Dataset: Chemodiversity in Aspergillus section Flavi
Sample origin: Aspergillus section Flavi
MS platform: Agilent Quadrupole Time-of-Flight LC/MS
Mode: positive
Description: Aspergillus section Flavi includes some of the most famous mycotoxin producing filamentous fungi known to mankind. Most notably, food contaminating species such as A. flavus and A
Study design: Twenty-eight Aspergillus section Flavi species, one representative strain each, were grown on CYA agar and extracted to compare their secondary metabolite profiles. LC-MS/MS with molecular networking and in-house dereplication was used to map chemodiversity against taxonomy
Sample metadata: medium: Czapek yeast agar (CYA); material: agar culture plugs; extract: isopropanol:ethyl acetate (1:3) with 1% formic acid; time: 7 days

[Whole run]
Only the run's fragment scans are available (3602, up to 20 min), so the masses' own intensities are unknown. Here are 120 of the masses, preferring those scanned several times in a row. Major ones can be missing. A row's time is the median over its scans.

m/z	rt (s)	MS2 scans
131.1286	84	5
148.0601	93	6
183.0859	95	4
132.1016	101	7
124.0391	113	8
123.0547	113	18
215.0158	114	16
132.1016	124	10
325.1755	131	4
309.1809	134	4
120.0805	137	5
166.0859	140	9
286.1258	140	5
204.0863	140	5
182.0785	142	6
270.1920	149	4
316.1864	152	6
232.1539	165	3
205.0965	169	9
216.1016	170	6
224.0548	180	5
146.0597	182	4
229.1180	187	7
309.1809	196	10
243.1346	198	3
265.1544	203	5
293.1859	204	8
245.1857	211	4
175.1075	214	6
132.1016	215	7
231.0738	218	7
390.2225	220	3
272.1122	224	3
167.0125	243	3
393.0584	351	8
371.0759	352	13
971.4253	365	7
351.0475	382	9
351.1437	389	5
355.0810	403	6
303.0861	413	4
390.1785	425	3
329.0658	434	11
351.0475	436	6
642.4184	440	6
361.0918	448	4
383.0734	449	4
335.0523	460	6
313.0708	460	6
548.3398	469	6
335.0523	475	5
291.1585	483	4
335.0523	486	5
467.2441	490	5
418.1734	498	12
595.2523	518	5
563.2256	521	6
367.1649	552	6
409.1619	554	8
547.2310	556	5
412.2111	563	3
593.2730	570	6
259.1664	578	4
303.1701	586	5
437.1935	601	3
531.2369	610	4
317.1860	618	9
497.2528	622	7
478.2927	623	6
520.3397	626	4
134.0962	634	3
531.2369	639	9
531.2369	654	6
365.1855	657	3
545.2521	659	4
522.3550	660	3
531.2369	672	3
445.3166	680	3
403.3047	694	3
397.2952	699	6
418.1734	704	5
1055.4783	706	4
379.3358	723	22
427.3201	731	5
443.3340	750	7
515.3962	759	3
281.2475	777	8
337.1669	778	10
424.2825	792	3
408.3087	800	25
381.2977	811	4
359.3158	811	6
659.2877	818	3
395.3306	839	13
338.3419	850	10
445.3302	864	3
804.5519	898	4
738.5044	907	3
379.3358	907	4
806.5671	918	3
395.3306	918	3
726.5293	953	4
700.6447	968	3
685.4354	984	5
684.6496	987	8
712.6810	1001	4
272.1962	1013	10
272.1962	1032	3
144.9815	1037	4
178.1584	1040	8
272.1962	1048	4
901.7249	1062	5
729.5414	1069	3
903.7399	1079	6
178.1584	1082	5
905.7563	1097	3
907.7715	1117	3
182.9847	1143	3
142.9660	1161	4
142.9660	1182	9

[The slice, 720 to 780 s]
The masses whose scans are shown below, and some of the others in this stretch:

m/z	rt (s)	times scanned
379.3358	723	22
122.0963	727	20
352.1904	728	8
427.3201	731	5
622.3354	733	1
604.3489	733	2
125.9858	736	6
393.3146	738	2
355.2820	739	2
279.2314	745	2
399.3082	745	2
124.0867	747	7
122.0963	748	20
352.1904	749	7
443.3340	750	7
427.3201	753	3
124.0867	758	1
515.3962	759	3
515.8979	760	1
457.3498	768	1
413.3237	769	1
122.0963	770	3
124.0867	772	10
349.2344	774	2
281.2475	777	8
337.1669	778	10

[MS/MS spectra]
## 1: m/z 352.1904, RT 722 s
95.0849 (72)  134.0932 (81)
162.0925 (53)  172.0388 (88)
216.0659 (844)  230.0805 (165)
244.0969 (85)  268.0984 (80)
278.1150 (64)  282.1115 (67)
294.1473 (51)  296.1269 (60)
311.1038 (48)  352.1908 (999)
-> Peaks explained: 230.0805 C13H12NO3+, 216.0659 C12H10NO3+, 172.0388 C10H6NO2+. Composition C22H26NO3+; not identified further.

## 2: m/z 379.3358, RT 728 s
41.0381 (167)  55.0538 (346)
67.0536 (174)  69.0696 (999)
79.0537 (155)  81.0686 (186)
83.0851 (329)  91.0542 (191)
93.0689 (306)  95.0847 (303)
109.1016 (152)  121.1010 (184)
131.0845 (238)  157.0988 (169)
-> Composition C28H43+; not identified further. Likely class: Steroids and steroid derivatives. A better scan would help confirm this.
Candidates, with the chance of each:
  23% Ergosterol, CC(C)C(C)C=CC(C)C1CCC2C3=CC=C4CC(O)CCC4(C)C3CCC21C as [M+H-H2O]+
  7% CC(C)C(C)C=CC(C)C1CCC2C3C(O)C=C4CC(O)CCC4(C)C3CCC12C as [M+H-2H2O]+
  4% CC1=C(C=CC2=CCCC3(C)C2CCC3C(C)C=CC(C)C(C)C)CC(O)CC1 as [M+H-H2O]+
  3% ergosta-7,22-diene-3beta,6beta-diol, CC(C)C(C)C=CC(C)C1CCC2C3=CC(O)C4CC(O)CCC4(C)C3CCC21C as [M+H-2H2O]+
  63% something else

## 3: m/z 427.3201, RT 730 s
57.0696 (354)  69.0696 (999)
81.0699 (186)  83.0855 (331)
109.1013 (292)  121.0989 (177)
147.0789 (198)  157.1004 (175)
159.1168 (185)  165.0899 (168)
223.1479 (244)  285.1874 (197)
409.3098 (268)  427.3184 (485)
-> Fragment formulas: 409.3098 C28H41O2+, 223.1479 C17H19+, 109.1013 C8H13+, 83.0855 C6H11+, 69.0696 C5H9+, 57.0696 C4H9+. Ion formula probably C28H43O3+.

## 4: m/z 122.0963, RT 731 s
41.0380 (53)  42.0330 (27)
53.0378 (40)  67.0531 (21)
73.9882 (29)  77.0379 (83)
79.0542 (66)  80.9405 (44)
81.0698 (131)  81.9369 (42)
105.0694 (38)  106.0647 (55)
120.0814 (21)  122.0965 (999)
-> Precursor loses NH3 to 105.0694, C2H7N to 77.0379. Composition C8H12N+; not identified further. A better scan would help confirm this.

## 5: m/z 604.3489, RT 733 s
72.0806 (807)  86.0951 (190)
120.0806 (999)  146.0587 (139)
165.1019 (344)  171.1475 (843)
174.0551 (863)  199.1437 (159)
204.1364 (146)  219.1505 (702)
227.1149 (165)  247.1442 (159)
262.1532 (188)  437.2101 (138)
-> C34H46N5O5+; most likely C34H45N5O5 as [M+H]+. No structure assigned.
Candidates for C34H45N5O5 [M+H]+, with the chance of each:
  45% Nidulanin A, C=CC(C)(C)Nc1ccccc1C(=O)CC1NC(=O)C(C(C)C)NC(=O)C(C(C)C)NC(=O)C(Cc2ccccc2)NC1=O
  12% C=CC(C)(C)Nc1ccccc1C(=O)CC1NC(=O)C(Cc2ccccc2)NC(=O)C(C(C)C)NC(=O)C(C(C)C)NC1=O
  43% something else

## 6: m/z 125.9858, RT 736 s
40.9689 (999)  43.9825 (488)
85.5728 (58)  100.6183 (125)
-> Reads as inorganic or metal-containing ion. A better scan would help confirm this.

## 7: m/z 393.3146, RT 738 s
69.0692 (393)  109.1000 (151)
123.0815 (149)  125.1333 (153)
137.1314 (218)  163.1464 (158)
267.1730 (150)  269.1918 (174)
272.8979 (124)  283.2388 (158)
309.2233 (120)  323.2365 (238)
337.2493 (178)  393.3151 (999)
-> Fragment formulas: 323.2365 C23H31O+, 137.1314 C10H17+, 69.0692 C5H9+. Ion formula probably C28H41O+.

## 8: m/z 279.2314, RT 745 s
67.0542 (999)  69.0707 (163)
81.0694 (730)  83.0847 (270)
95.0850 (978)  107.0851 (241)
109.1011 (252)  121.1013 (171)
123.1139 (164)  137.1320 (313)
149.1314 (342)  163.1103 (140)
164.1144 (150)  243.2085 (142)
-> Composition C18H31O2+; not identified further.

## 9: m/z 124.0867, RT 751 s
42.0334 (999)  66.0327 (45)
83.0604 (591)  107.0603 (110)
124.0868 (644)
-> Fragments: 107.0603 C6H7N2+, 83.0604 C4H7N2+, 66.0327 C4H4N+, 42.0334 C2H4N+. Composition C6H10N3+; not identified further.

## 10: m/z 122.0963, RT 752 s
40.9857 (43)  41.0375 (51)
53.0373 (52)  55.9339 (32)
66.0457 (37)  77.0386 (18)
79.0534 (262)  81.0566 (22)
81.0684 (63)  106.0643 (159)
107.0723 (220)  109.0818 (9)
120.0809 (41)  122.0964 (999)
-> C8H12N+; most likely C8H11N as [M+H]+. No structure assigned. Likely class: Pyridines and derivatives.
Candidates for C8H11N [M+H]+, with the chance of each:
  48% 2,4,6-Trimethylpyridine, Cc1cc(C)nc(C)c1
  6% 2,3,6-trimethylpyridine, Cc1ccc(C)c(C)n1
  46% something else

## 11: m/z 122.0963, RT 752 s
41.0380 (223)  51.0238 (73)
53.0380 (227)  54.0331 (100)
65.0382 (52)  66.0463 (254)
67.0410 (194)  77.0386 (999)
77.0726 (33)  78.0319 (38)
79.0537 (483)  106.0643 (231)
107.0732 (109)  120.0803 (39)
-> Fragments: 79.0537 C6H7+, 77.0386 C6H5+. C8H12N+; most likely C8H11N as [M+H]+. No structure assigned.
Candidates for C8H11N [M+H]+, with the chance of each:
  28% 2,4,6-Trimethylpyridine, Cc1cc(C)nc(C)c1
  6% 2,3,6-trimethylpyridine, Cc1ccc(C)c(C)n1
  4% 2,3,5-Trimethylpyridine, Cc1cnc(C)c(C)c1
  62% something else

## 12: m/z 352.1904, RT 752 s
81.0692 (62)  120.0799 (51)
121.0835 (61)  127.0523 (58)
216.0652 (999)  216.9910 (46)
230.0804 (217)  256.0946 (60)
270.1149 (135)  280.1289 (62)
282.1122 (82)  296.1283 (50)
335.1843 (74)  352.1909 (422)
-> Composition C22H26NO3+; not identified further.

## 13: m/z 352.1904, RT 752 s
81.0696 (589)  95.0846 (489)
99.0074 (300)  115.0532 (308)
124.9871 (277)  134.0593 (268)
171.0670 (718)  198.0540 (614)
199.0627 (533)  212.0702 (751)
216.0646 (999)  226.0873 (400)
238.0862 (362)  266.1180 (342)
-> Peaks explained: 216.0646 C12H10NO3+, 212.0702 C13H10NO2+, 198.0540 C12H8NO2+. Ion formula probably C22H26NO3+.

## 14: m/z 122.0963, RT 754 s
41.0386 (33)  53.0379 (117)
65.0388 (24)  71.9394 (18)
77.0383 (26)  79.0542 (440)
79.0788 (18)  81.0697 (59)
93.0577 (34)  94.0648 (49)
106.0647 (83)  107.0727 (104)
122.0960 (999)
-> Fragments: 106.0647 C7H8N+, 94.0648 C6H8N+, 81.0697 C6H9+, 79.0542 C6H7+, 53.0379 C4H5+, 41.0386 C3H5+. C8H12N+; most likely C8H11N as [M+H]+. No structure assigned.
Candidates for C8H11N [M+H]+, with the chance of each:
  48% 2,4,6-Trimethylpyridine, Cc1cc(C)nc(C)c1
  6% 2,3,6-trimethylpyridine, Cc1ccc(C)c(C)n1
  46% something else

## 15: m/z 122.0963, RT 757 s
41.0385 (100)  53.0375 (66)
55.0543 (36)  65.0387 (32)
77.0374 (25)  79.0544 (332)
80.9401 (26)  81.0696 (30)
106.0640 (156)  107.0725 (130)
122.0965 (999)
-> C8H12N+; most likely C8H11N as [M+H]+. No structure assigned.
Candidates for C8H11N [M+H]+, with the chance of each:
  48% 2,4,6-Trimethylpyridine, Cc1cc(C)nc(C)c1
  6% 2,3,6-trimethylpyridine, Cc1ccc(C)c(C)n1
  46% something else

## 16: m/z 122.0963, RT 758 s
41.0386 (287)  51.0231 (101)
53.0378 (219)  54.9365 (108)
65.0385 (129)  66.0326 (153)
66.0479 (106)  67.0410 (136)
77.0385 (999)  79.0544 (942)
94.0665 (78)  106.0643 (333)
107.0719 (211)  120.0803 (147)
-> C8H12N+; most likely C8H11N as [M+H]+. No structure assigned. Likely class: Pyridines and derivatives.
Candidates for C8H11N [M+H]+, with the chance of each:
  28% 2,4,6-Trimethylpyridine, Cc1cc(C)nc(C)c1
  6% 2,3,6-trimethylpyridine, Cc1ccc(C)c(C)n1
  4% 2,3,5-Trimethylpyridine, Cc1cnc(C)c(C)c1
  62% something else

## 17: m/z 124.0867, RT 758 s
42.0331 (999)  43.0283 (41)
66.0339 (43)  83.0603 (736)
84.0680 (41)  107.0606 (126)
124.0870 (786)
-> Composition C6H10N3+; not identified further.

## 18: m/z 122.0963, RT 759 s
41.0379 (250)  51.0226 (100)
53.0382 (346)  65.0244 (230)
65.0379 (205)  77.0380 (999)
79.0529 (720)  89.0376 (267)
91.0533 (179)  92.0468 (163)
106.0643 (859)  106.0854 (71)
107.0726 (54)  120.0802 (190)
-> C8H12N+; most likely C8H11N as [M+H]+. No structure assigned.
Candidates for C8H11N [M+H]+, with the chance of each:
  28% 2,4,6-Trimethylpyridine, Cc1cc(C)nc(C)c1
  6% 2,3,6-trimethylpyridine, Cc1ccc(C)c(C)n1
  4% 2,3,5-Trimethylpyridine, Cc1cnc(C)c(C)c1
  62% something else

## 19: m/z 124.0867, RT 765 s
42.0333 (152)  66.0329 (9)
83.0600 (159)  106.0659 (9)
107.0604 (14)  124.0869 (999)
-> Fragment formulas: 107.0604 C6H7N2+, 83.0600 C4H7N2+, 66.0329 C4H4N+, 42.0333 C2H4N+. Composition C6H10N3+; not identified further.

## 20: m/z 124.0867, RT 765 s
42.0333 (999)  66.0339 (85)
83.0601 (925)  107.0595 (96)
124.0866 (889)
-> Fragments: 83.0601 C4H7N2+, 42.0333 C2H4N+. Composition C6H10N3+; not identified further.

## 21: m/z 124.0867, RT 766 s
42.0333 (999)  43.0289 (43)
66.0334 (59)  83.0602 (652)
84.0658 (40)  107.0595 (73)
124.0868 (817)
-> Composition C6H10N3+; not identified further.

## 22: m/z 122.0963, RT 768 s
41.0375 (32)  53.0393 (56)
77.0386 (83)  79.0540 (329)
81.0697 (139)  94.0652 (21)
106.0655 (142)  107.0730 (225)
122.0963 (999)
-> Composition C8H12N+; not identified further.

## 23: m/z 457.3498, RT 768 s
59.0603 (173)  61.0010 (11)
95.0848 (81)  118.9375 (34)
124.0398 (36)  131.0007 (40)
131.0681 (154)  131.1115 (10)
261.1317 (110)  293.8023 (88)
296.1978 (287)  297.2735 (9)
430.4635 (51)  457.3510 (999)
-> Fragments with one fitting formula: 124.0398 C6H6NO2+, 95.0848 C7H11+, 59.0603 C2H7N2+. No formula scored well. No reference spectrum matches.

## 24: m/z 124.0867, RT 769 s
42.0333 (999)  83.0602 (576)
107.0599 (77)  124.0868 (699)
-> Composition C6H10N3+; not identified further.

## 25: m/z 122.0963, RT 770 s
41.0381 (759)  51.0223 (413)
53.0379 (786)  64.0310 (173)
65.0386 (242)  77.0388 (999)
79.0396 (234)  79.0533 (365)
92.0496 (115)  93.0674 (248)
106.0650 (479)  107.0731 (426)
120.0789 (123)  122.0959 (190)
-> Composition C8H12N+; not identified further. Likely class: Pyridines and derivatives.

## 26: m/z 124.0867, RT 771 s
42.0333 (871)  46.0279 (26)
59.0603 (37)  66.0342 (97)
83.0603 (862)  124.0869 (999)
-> Composition C6H10N3+; not identified further.

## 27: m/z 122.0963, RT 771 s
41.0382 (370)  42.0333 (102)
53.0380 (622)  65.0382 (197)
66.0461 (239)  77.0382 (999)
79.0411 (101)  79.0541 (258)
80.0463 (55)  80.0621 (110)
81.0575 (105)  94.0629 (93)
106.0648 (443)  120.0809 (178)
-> Fragments: 106.0648 C7H8N+, 77.0382 C6H5+, 53.0380 C4H5+. Composition C8H12N+; not identified further.

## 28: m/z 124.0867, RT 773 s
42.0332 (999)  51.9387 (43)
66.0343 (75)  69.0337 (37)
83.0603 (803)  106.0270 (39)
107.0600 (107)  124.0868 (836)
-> Composition C6H10N3+; not identified further.

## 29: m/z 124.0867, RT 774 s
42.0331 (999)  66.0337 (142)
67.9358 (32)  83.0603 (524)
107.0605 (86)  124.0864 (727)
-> Composition C6H10N3+; not identified further.

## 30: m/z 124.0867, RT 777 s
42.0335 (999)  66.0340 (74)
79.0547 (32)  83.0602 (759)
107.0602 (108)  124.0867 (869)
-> Composition C6H10N3+; not identified further.

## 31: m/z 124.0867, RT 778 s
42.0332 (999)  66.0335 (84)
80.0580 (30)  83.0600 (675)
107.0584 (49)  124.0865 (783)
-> Composition C6H10N3+; not identified further.

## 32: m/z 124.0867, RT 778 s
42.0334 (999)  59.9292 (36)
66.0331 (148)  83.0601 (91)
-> C6H10N3+; most likely C6H9N3 as [M+H]+. No structure assigned.
Candidates for C6H9N3 [M+H]+, with the chance of each:
  31% 2,4,6-trimethyl-1,3,5-triazine, Cc1nc(C)nc(C)n1
  69% something else

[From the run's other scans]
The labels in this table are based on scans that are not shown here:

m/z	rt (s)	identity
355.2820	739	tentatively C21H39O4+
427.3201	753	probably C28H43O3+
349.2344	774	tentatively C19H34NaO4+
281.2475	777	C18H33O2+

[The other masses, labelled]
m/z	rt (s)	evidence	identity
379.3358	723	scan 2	probably C28H43+
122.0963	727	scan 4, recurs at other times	probably C8H12N+ (perhaps background, or a peak's tail)
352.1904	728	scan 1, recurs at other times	C22H26NO3+ (perhaps background, or a peak's tail)
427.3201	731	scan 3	tentatively C28H43O3+
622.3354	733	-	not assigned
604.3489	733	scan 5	probably C34H45N5O5 [M+H]+
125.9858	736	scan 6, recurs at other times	probably an inorganic or metal-containing ion (perhaps background, or a peak's tail)
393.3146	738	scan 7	tentatively C28H41O+
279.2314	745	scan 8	C18H31O2+
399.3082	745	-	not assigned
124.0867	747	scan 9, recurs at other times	C6H10N3+ (perhaps background, or a peak's tail)
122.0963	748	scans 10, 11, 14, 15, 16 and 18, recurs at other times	probably C8H11N [M+H]+ (perhaps background, or a peak's tail)
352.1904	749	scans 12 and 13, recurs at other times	C22H26NO3+ (perhaps background, or a peak's tail)
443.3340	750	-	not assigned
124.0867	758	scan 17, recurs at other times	C6H10N3+ (perhaps background, or a peak's tail)
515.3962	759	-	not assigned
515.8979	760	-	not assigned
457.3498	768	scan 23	not assigned
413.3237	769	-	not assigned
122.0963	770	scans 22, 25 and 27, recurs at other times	C8H12N+ (perhaps background, or a peak's tail)
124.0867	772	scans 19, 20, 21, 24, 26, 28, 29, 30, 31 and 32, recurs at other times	probably C6H9N3 [M+H]+ (perhaps background, or a peak's tail)
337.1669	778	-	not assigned